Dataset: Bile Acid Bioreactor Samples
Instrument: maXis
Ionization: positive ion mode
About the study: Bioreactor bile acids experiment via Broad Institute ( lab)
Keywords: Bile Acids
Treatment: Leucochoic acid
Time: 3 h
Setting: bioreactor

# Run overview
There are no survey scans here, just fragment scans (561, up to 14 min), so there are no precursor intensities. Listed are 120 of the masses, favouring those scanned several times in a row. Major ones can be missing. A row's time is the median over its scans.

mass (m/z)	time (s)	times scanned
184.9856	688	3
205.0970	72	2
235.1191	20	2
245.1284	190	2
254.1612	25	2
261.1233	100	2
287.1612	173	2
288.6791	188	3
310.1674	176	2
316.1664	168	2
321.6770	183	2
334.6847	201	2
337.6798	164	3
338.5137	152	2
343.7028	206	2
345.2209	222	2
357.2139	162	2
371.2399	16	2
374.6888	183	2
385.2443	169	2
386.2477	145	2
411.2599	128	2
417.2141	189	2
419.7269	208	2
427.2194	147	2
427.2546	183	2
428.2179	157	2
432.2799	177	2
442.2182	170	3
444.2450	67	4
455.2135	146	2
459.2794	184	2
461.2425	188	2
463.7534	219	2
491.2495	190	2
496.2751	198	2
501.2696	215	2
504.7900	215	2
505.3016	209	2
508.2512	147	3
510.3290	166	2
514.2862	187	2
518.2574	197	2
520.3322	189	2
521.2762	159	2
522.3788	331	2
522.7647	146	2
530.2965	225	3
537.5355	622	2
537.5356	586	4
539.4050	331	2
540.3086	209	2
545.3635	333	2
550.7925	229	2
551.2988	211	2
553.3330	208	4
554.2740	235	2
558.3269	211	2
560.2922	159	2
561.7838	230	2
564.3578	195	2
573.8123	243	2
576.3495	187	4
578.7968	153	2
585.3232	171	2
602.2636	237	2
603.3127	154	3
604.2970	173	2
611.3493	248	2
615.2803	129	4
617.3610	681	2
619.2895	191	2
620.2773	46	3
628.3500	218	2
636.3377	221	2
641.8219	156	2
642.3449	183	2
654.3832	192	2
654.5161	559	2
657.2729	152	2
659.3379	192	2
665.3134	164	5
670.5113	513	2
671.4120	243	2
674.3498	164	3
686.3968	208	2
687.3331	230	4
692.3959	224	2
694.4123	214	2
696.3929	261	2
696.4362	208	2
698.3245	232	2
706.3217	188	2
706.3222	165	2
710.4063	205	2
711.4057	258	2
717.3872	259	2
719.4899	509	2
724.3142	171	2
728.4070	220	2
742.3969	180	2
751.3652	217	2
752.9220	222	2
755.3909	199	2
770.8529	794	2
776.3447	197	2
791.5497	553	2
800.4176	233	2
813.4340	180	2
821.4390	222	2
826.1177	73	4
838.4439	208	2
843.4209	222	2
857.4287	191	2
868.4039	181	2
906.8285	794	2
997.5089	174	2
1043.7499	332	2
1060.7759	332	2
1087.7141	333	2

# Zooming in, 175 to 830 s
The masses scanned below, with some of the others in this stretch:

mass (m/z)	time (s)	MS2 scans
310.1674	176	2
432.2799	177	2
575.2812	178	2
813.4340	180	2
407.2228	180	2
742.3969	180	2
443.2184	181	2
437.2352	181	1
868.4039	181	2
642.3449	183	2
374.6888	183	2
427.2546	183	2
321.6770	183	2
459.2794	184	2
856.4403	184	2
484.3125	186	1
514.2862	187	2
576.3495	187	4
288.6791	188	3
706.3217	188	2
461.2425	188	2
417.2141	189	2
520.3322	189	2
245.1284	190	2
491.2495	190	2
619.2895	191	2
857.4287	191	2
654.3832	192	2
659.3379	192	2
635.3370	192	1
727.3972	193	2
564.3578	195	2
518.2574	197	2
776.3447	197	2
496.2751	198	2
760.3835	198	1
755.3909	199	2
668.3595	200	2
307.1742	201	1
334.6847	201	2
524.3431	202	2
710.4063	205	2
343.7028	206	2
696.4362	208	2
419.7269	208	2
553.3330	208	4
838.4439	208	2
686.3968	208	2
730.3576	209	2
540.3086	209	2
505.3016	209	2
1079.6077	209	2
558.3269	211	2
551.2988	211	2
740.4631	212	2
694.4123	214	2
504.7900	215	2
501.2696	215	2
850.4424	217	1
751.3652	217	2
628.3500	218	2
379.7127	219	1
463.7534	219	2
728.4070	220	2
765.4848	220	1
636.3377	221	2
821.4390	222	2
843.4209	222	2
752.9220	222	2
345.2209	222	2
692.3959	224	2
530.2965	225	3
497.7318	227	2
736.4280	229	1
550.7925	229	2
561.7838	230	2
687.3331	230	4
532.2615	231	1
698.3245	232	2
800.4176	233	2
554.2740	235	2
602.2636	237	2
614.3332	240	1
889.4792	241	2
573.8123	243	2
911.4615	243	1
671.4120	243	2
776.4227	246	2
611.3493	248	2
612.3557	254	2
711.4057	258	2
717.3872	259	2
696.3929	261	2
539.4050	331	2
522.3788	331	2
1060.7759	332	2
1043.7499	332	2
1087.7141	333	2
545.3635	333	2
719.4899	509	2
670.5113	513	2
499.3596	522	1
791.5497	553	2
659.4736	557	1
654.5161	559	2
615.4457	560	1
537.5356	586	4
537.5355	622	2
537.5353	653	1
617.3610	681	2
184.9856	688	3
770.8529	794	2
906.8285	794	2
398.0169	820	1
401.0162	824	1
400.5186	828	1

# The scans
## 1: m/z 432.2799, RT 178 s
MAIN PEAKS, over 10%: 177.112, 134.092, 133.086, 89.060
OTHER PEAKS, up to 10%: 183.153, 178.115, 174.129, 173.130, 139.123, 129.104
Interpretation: Best ion formula, uncertain: C18H42NO10+. This scan alone may not settle the call. Confidence 0.80.
Assigned peaks: m/z 177.112 C8H17O4+; m/z 174.129 C12H16N+; m/z 133.086 C6H13O3+; m/z 89.060 C4H9O2+

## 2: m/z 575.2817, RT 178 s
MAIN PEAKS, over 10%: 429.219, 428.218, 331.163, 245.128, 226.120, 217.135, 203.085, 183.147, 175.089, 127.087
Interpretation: C27H39N6O8+; most likely C27H38N6O8 as [M+H]+. No structure assigned. Confidence 0.86.
Ranked candidates for C27H38N6O8 [M+H]+: 0.14 CC(NC(=O)CNC(=O)C1CCCN1C(=O)C1CCCN1C(=O)C(N)Cc1ccccc1)C(=O)NC(CO)C(=O)O (in silico); 0.07 NC(=O)CCC(NC(=O)C1CCCN1C(=O)C1CCCN1C(=O)C(N)Cc1ccccc1)C(=O)NC(CO)C(=O)O; 0.79 not listed
Assigned peaks: m/z 429.219 C20H33N2O8+ (loss of C7H6N4); m/z 245.128 C14H17N2O2+; m/z 217.135 C13H17N2O+; m/z 203.085 C16H11+; m/z 127.087 C6H11N2O+

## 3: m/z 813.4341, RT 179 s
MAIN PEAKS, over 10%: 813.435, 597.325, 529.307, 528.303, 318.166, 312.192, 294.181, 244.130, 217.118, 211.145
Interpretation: C36H61N8O13+; most likely C36H60N8O13 as [M+H]+. No structure assigned. Confidence 0.81.
Assigned peaks: m/z 813.435 C36H61N8O13+ precursor; m/z 294.181 C15H24N3O3+; m/z 211.145 C11H19N2O2+

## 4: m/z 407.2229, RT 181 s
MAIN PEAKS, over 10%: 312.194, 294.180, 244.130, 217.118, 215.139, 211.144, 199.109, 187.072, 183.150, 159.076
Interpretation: No annotation.

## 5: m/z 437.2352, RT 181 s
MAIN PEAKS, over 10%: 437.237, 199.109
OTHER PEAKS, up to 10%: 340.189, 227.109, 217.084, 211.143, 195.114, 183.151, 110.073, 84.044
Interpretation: No confident match or formula.

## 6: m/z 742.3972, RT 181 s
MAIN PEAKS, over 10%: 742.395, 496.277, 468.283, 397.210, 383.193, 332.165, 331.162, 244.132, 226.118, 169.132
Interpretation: [M+H]+ of C33H55N7O12; a weak lead is CCC(C)C(NC(=O)C(CCC(=O)O)NC(=O)CNC(=O)C1CCCN1C(=O)C(N)C(C)C)C(=O)NC(C(=O)NC(CCC(=O)O)C(=O)O)C(C)C or something close to it. Confidence 0.51.
Ranked candidates for C33H55N7O12 [M+H]+: 0.29 CCC(C)C(NC(=O)C(CCC(=O)O)NC(=O)CNC(=O)C1CCCN1C(=O)C(N)C(C)C)C(=O)NC(C(=O)NC(CCC(=O)O)C(=O)O)C(C)C; 0.71 not listed
Assigned peaks: m/z 742.395 C33H56N7O12+ precursor; m/z 226.118 C10H16N3O3+

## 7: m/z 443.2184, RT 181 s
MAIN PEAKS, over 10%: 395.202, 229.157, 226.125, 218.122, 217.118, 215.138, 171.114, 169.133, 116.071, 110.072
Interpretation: Fragments with one fitting formula: 116.071 C5H10NO2+.

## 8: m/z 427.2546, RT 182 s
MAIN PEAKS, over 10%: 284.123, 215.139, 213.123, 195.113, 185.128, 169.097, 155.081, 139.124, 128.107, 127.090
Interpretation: C20H35N4O6+; most likely C20H34N4O6 as [M+H]+. No structure assigned. This scan alone may not settle the call. Confidence 0.75.
Assigned peaks: m/z 284.123 C12H18N3O5+ (loss of C8H17NO); m/z 215.139 C10H19N2O3+; m/z 213.123 C10H17N2O3+; m/z 195.113 C10H15N2O2+; m/z 185.128 C9H17N2O2+; m/z 169.097 C8H13N2O2+; m/z 155.081 C7H11N2O2+; m/z 139.124 C8H15N2+; m/z 128.107 C7H14NO+

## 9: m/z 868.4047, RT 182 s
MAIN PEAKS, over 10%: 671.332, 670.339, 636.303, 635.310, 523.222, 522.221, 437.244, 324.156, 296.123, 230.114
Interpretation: Best ion formula, uncertain: C37H58N9O15+. This scan alone may not settle the call. Confidence 0.77.

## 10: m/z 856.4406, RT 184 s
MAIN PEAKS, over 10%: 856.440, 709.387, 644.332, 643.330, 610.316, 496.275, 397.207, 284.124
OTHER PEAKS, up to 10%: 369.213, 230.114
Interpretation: C37H62N9O14+; most likely C37H61N9O14 as [M+H]+. No structure assigned. Confidence 0.84. Class: Carboxylic acids and derivatives.
Ranked candidates for C37H61N9O14 [M+H]+: 0.07 CCC(C)C(NC(=O)C(CCC(=O)O)NC(=O)CNC(=O)C1CCCN1C(=O)C(NC(=O)C(N)CC(N)=O)C(C)C)C(=O)NC(C(=O)NC(CCC(=O)O)C(=O)O)C(C)C (in silico); 0.04 CC(C)CC(NC(=O)C(CCC(=O)O)NC(=O)CNC(=O)C1CCCN1C(=O)C(NC(=O)C(N)CC(N)=O)C(C)C)C(=O)NC(C(=O)NC(CCC(=O)O)C(=O)O)C(C)C (in silico); 0.89 not listed

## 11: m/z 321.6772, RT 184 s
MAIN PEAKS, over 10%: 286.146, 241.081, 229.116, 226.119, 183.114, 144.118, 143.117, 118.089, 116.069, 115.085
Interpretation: Fragments with one fitting formula: 116.069 C5H10NO2+, 115.085 C5H11N2O+.

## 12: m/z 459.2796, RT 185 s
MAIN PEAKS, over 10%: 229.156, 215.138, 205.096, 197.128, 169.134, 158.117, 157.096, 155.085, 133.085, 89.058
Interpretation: Best ion formula, uncertain: C20H43O11+. This scan alone may not settle the call.

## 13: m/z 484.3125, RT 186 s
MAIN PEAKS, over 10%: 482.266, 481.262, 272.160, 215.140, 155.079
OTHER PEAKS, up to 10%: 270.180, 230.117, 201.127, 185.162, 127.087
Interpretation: C23H42N5O6+; most likely C23H41N5O6 as [M+H]+. No structure assigned. Much of the strong signal is not assigned to this ion.

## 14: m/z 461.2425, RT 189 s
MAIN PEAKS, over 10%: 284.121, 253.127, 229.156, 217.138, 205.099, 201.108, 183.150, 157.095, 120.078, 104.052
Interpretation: C20H37N4O6S+; most likely C20H36N4O6S as [M+H]+. No structure assigned. Confidence 0.88. Class: Carboxylic acids and derivatives. This scan alone may not settle the call.
Ranked candidates for C20H36N4O6S [M+H]+: 0.09 CCC(C)C(NC(=O)C1CCCN1C(=O)C(CCSC)NC(=O)C(N)C(C)O)C(=O)O (in silico); 0.04 CSCCC(NC(=O)C(N)C(C)O)C(=O)N1CCCC1C(=O)NC(CC(C)C)C(=O)O (in silico); 0.87 not listed
Assigned peaks: m/z 284.121 C12H18N3O5+ (loss of C8H19NOS); m/z 217.138 C10H21N2OS+; m/z 183.150 C10H19N2O+; m/z 104.052 C4H10NS+

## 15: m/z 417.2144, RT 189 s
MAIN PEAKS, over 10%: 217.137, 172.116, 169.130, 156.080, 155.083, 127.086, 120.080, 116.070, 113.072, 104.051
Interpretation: C21H29N4O5+; most likely C21H28N4O5 as [M+H]+. No structure assigned. This scan alone may not settle the call. Confidence 0.86.
Ranked candidates for C21H28N4O5 [M+H]+: 0.15 NCC(=O)N1CCCC1C(=O)NC(Cc1ccccc1)C(=O)N1CCCC1C(=O)O (in silico); 0.85 not listed
Assigned peaks: m/z 156.080 C11H10N+; m/z 155.083 C7H11N2O2+; m/z 127.086 C6H11N2O+; m/z 120.080 C8H10N+; m/z 116.070 C5H10NO2+; m/z 113.072 C5H9N2O+

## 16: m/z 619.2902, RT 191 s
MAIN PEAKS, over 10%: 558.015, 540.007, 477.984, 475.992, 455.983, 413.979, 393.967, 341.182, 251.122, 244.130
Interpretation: C29H43N6O7S+; most likely C29H42N6O7S as [M+H]+. No structure assigned. Much of the strong signal is not assigned to this ion.

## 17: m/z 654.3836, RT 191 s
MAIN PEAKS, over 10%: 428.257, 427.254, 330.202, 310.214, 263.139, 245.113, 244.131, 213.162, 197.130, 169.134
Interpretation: Best ion formula, uncertain: C31H53N6O9+. The selected precursor is its M+1 isotope peak. Confidence 0.58.

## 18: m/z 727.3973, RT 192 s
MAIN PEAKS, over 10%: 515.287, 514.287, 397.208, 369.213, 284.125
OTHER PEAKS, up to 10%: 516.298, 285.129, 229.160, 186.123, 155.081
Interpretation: Best ion formula, uncertain: C32H55N8O11+. Confidence 0.88.
Assigned peaks: m/z 229.160 C16H21O+; m/z 186.123 C8H16N3O2+; m/z 155.081 C7H11N2O2+

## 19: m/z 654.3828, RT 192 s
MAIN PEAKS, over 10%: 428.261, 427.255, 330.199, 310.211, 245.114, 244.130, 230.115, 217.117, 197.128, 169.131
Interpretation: Best ion formula, uncertain: C31H53N6O9+. The selected precursor is its M+1 isotope peak. Confidence 0.52.

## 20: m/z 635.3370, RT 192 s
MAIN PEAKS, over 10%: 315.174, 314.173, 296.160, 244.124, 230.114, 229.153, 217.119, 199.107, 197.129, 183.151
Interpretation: Best ion formula, uncertain: C30H47N6O9+. This scan alone may not settle the call. Confidence 0.64.
Assigned peaks: m/z 296.160 C14H22N3O4+; m/z 244.124 C5H18N5O6+; m/z 230.114 C9H16N3O4+; m/z 229.153 C11H21N2O3+; m/z 199.107 C9H15N2O3+; m/z 197.129 C10H17N2O2+; m/z 183.151 C10H19N2O+

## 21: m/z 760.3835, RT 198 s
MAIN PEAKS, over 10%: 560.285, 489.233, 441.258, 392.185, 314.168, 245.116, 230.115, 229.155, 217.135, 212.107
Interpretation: C36H54N7O11+; most likely C36H53N7O11 as [M+H]+. No structure assigned. This scan alone may not settle the call. Confidence 0.81.
Assigned peaks: m/z 229.155 C11H21N2O3+; m/z 217.135 C13H17N2O+; m/z 212.107 C14H14NO+

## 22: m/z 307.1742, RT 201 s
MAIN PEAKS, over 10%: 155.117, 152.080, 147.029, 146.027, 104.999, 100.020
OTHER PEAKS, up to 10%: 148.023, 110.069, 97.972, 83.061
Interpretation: Fragments with one fitting formula: 83.061 C4H7N2+.

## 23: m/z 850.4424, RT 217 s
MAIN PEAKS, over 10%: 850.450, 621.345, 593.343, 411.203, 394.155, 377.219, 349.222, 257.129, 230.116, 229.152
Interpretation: No annotation.

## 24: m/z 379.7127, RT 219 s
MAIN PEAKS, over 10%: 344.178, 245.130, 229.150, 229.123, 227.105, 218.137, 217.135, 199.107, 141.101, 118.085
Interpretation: Fragments with one fitting formula: 118.085 C5H12NO2+.

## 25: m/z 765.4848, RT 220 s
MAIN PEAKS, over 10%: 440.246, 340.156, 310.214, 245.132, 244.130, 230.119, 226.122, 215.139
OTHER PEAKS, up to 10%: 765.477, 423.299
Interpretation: C37H65N8O9+; most likely C37H64N8O9 as [M+H]+. No structure assigned. Confidence 0.89.
Assigned peaks: m/z 765.477 C37H65N8O9+ precursor; m/z 226.122 C15H16NO+; m/z 215.139 C10H19N2O3+

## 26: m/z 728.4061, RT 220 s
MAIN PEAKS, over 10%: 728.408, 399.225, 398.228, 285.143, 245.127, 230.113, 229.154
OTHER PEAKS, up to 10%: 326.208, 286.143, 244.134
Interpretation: Not annotated.

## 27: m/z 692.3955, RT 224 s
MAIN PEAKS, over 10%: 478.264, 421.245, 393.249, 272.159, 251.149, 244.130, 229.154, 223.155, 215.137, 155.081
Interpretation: No confident match or formula.

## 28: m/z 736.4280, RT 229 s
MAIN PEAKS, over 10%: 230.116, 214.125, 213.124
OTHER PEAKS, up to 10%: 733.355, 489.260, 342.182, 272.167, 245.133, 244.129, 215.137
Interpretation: Not annotated.

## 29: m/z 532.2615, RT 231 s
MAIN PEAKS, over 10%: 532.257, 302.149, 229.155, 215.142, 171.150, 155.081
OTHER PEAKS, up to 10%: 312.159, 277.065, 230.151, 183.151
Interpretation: Candidate ion formulas, none certain: C25H39N3NaO8+, score 0.08.

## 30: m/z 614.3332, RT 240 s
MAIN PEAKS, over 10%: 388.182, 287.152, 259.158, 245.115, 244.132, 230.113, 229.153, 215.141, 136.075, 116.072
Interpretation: Fragments with one fitting formula: 116.072 C5H10NO2+.

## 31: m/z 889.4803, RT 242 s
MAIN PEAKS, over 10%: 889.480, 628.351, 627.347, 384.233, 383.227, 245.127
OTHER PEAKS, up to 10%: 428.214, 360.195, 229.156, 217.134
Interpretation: [M+H]+ of C46H64N8O10; a weak lead is CCC(C)C(NC(=O)C1CCCN1C(=O)CNC(=O)C1CCCN1C(=O)C(Cc1ccccc1)NC(=O)C1CCCN1C(=O)C(Cc1ccc(O)cc1)NC(=O)C(N)C(C)C)C(=O)O or something close to it. Confidence 0.51. Class: Carboxylic acids and derivatives.
Ranked candidates for C46H64N8O10 [M+H]+: 0.38 CCC(C)C(NC(=O)C1CCCN1C(=O)CNC(=O)C1CCCN1C(=O)C(Cc1ccccc1)NC(=O)C1CCCN1C(=O)C(Cc1ccc(O)cc1)NC(=O)C(N)C(C)C)C(=O)O; 0.62 not listed
Assigned peaks: m/z 889.480 C46H65N8O10+ precursor; m/z 229.156 C11H21N2O3+; m/z 217.134 C13H17N2O+

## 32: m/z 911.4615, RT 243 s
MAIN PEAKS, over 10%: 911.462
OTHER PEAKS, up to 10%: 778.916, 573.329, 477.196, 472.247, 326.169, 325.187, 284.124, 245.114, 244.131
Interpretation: Elutes with scan 31, and together they fit one molecule, C46H64N8O10, as [M+H]+ there and [M+Na]+ here. [M+Na]+ of C46H64N8O10; a weak lead is CCC(C)C(NC(=O)C1CCCN1C(=O)CNC(=O)C1CCCN1C(=O)C(Cc1ccccc1)NC(=O)C1CCCN1C(=O)C(Cc1ccc(O)cc1)NC(=O)C(N)C(C)C)C(=O)O or something close to it. Confidence 0.51. Class: Carboxylic acids and derivatives. Another ion of the same compound would help confirm this.

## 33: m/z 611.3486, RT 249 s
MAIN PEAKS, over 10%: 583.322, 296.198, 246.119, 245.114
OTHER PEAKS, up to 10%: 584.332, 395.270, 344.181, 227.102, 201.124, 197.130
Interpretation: Mass differences fit C2H4 to 583.322.

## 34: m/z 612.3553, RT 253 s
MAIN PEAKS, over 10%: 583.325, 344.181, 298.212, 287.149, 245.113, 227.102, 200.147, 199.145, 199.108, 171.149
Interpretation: Not annotated.

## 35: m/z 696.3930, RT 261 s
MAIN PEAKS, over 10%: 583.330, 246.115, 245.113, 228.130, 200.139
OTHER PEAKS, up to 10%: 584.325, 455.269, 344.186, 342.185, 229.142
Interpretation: Unknown.

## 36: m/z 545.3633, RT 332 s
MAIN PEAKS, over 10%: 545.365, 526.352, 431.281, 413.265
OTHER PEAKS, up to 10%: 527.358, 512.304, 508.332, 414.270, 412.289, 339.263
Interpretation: [M+Na]+ of C30H51NO6; a weak lead is Leucocholic acid, CC(C)CC(NC(=O)CCC(C)C1CCC2C3C(O)CC4CC(O)CCC4(C)C3CC(O)C12C)C(=O)O or something close to it. The selected precursor is its M+1 isotope peak. Confidence 0.60.

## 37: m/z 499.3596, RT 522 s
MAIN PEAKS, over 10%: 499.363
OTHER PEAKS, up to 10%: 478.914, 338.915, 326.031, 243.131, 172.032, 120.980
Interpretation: The ion is C26H52NaO7+. Another ion of the same compound would help confirm this.

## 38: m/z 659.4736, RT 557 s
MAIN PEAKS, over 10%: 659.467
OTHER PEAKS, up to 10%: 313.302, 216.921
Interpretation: Best ion formula, uncertain: C34H68NaO10+. Another ion of the same compound would help confirm this.

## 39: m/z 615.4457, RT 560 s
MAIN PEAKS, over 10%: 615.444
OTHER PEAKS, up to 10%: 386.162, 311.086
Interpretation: The ion is C32H64NaO9+. Another ion of the same compound would help confirm this.

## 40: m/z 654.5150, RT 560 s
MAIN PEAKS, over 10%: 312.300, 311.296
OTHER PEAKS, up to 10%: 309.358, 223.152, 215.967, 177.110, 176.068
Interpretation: Likely CCCCCCCCCCCCCCCCCC(=O)OCCOCCOCCOCCOCCOCCOCCOCCO or a close isomer (C34H68O10, [M+NH4]+). Confidence 0.72. Class: Fatty Acyls.
Assigned peaks: m/z 311.296 C20H39O2+; m/z 223.152 C10H23O5+

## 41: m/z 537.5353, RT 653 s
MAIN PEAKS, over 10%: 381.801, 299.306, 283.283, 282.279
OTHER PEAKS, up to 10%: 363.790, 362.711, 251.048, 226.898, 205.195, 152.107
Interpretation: [M+H]+ of C34H68N2O2; a weak lead is N-[2-(hexadecanoylamino)ethyl]hexadecanamide, CCCCCCCCCCCCCCCC(=O)NCCNC(=O)CCCCCCCCCCCCCCC or something close to it. Confidence 0.61. Class: Fatty Acyls. This scan alone may not settle the call.
Assigned peaks: m/z 299.306 C18H39N2O+; m/z 282.279 C18H36NO+; m/z 205.195 C15H25+; m/z 152.107 C9H14NO+

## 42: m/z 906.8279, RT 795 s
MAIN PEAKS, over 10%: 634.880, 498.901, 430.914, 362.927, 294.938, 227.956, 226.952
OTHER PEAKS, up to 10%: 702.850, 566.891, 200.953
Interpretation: Likely salt cluster ion. Confidence 0.90.

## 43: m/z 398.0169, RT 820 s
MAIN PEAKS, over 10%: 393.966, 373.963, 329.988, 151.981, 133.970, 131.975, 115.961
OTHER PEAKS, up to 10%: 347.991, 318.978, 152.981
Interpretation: Likely inorganic or metal-containing ion. Confidence 0.80.

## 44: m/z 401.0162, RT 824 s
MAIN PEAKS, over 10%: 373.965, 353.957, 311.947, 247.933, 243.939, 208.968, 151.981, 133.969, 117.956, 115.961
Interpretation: Likely inorganic or metal-containing ion. Confidence 0.80.

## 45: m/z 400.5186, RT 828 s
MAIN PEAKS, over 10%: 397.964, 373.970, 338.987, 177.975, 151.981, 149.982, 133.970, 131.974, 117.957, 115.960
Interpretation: Likely inorganic or metal-containing ion. Confidence 0.80.

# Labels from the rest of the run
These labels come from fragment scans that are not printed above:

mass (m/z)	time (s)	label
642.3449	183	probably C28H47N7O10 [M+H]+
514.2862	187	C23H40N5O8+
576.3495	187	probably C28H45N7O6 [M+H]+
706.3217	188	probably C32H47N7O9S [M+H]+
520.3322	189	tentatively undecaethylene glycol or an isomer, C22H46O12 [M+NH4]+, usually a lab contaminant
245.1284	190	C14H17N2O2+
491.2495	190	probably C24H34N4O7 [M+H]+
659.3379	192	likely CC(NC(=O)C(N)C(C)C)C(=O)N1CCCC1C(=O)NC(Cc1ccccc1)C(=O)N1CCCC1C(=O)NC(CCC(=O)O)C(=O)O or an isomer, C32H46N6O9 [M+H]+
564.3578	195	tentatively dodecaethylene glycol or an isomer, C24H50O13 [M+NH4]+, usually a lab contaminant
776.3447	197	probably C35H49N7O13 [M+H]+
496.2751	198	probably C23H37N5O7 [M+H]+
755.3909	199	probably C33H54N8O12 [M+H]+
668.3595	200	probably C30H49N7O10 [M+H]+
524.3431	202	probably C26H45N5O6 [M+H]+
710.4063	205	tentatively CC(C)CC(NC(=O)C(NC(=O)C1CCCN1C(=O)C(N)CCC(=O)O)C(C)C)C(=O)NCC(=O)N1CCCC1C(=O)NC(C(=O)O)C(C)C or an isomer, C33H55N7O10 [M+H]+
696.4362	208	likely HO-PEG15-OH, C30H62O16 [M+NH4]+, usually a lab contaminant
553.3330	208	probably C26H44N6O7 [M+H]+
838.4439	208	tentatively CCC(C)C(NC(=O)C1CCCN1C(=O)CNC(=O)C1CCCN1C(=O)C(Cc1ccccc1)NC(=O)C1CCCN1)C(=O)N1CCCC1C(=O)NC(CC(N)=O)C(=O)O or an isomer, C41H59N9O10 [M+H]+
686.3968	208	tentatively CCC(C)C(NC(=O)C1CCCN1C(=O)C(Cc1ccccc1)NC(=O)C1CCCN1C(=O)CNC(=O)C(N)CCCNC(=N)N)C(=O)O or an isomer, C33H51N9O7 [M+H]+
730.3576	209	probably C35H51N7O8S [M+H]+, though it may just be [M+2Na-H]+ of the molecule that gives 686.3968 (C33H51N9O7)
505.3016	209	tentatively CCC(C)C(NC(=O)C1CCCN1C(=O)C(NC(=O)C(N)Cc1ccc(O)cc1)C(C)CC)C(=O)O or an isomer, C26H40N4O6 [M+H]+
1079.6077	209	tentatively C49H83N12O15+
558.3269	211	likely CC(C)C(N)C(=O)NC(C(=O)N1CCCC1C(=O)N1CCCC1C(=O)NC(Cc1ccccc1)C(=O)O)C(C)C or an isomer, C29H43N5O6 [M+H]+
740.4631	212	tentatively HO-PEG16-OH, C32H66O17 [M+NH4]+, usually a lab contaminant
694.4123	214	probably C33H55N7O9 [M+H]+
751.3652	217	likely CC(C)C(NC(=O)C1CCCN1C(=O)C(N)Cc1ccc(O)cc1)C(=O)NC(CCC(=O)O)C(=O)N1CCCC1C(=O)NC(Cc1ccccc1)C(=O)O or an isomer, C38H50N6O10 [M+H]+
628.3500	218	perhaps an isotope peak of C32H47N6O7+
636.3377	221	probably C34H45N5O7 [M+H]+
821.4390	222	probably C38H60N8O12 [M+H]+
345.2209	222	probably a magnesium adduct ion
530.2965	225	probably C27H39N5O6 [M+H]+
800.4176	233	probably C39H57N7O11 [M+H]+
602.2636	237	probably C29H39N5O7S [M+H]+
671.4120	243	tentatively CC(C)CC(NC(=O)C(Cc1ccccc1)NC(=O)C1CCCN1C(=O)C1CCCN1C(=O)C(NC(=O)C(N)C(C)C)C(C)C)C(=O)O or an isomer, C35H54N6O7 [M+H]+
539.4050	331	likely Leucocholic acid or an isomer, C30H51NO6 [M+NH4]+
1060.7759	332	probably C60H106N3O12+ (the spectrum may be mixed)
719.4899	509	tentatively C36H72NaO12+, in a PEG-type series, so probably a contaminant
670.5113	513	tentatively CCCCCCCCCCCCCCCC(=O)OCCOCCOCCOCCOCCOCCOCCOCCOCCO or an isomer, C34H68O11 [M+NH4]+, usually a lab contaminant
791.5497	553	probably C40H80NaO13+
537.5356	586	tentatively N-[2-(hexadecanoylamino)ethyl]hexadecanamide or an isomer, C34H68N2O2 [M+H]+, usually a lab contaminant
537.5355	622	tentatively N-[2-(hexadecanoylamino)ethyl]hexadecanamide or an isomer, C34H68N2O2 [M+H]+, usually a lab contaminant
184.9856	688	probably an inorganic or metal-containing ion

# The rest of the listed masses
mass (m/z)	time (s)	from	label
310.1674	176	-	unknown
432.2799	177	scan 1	tentatively C18H42NO10+
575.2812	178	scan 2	probably C27H38N6O8 [M+H]+
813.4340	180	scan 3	probably C36H60N8O13 [M+H]+
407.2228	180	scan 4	unknown
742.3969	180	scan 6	tentatively CCC(C)C(NC(=O)C(CCC(=O)O)NC(=O)CNC(=O)C1CCCN1C(=O)C(N)C(C)C)C(=O)NC(C(=O)NC(CCC(=O)O)C(=O)O)C(C)C or an isomer, C33H55N7O12 [M+H]+
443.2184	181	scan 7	unknown
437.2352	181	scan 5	unknown
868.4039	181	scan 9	tentatively C37H58N9O15+
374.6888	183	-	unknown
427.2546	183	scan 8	probably C20H34N4O6 [M+H]+
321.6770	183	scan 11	unknown
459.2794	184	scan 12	tentatively C20H43O11+, in a PEG-type series, so probably a contaminant
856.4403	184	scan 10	probably C37H61N9O14 [M+H]+
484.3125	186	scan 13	probably C23H41N5O6 [M+H]+ (the spectrum may be mixed)
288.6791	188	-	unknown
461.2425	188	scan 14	probably C20H36N4O6S [M+H]+
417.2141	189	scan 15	probably C21H28N4O5 [M+H]+
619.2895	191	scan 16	probably C29H42N6O7S [M+H]+ (the spectrum may be mixed)
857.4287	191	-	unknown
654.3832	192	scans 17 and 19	perhaps an isotope peak of C31H53N6O9+
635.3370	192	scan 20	tentatively C30H47N6O9+
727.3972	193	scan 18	tentatively C32H55N8O11+
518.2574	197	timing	probably [M+Na]+ of the molecule that gives 496.2751 (C23H37N5O7)
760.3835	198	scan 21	probably C36H53N7O11 [M+H]+
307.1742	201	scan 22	unknown
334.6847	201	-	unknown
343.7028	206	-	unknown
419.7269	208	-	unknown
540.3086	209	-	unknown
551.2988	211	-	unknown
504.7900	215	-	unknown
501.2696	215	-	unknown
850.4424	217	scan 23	unknown
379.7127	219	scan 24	unknown
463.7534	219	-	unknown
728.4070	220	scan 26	unknown
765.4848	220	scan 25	probably C37H64N8O9 [M+H]+
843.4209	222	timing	probably [M+Na]+ of the molecule that gives 821.4390 (C38H60N8O12)
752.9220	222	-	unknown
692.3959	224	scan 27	unknown
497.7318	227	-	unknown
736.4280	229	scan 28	unknown
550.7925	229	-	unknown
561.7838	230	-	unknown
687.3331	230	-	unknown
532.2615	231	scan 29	unknown
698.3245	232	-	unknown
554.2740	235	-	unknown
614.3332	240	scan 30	unknown
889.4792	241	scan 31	tentatively CCC(C)C(NC(=O)C1CCCN1C(=O)CNC(=O)C1CCCN1C(=O)C(Cc1ccccc1)NC(=O)C1CCCN1C(=O)C(Cc1ccc(O)cc1)NC(=O)C(N)C(C)C)C(=O)O or an isomer, C46H64N8O10 [M+H]+
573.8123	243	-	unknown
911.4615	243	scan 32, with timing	probably [M+Na]+ of the molecule that gives 889.4792 (C46H64N8O10)
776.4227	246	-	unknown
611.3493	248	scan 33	unknown
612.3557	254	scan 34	unknown
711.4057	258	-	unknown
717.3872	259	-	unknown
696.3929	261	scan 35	unknown
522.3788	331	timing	probably [M+H]+ of the molecule that gives 539.4050 (likely Leucocholic acid or an isomer)
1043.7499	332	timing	probably [2M+H]+ of the molecule that gives 539.4050 (likely Leucocholic acid or an isomer)
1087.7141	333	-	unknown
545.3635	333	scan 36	perhaps an isotope peak of C30H51NNaO6+
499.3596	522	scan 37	probably C26H52NaO7+
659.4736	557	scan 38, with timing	probably [M+Na]+ of the molecule that gives 654.5161 (C34H68O10), usually a lab contaminant
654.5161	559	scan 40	likely CCCCCCCCCCCCCCCCCC(=O)OCCOCCOCCOCCOCCOCCOCCOCCO or an isomer, C34H68O10 [M+NH4]+, usually a lab contaminant
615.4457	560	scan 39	probably C32H64NaO9+
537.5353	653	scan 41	tentatively N-[2-(hexadecanoylamino)ethyl]hexadecanamide or an isomer, C34H68N2O2 [M+H]+, usually a lab contaminant
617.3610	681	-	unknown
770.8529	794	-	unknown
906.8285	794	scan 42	probably a salt cluster ion
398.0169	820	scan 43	probably an inorganic or metal-containing ion
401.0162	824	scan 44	probably an inorganic or metal-containing ion
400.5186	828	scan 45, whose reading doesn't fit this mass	unknown

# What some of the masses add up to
- At 198 s, 2 masses probably come from one molecule, C23H37N5O7: 496.2751 [M+H]+ and 518.2574 [M+Na]+.
- At 222 s, 2 masses probably come from one molecule, C38H60N8O12: 821.4390 [M+H]+ and 843.4209 [M+Na]+.
- At 241 s, 2 masses probably come from one molecule, tentatively CCC(C)C(NC(=O)C1CCCN1C(=O)CNC(=O)C1CCCN1C(=O)C(Cc1ccccc1)NC(=O)C1CCCN1C(=O)C(Cc1ccc(O)cc1)NC(=O)C(N)C(C)C)C(=O)O or an isomer (C46H64N8O10): 889.4792 [M+H]+ and 911.4615 [M+Na]+.
- At 331 s, 3 masses probably come from one molecule, likely Leucocholic acid or an isomer (C30H51NO6): 539.4050 [M+NH4]+, 522.3788 [M+H]+ and 1043.7499 [2M+H]+.
- At 559 s, 2 masses probably come from one molecule, likely CCCCCCCCCCCCCCCCCC(=O)OCCOCCOCCOCCOCCOCCOCCOCCO or an isomer (C34H68O10), usually a lab contaminant: 654.5161 [M+NH4]+ and 659.4736 [M+Na]+.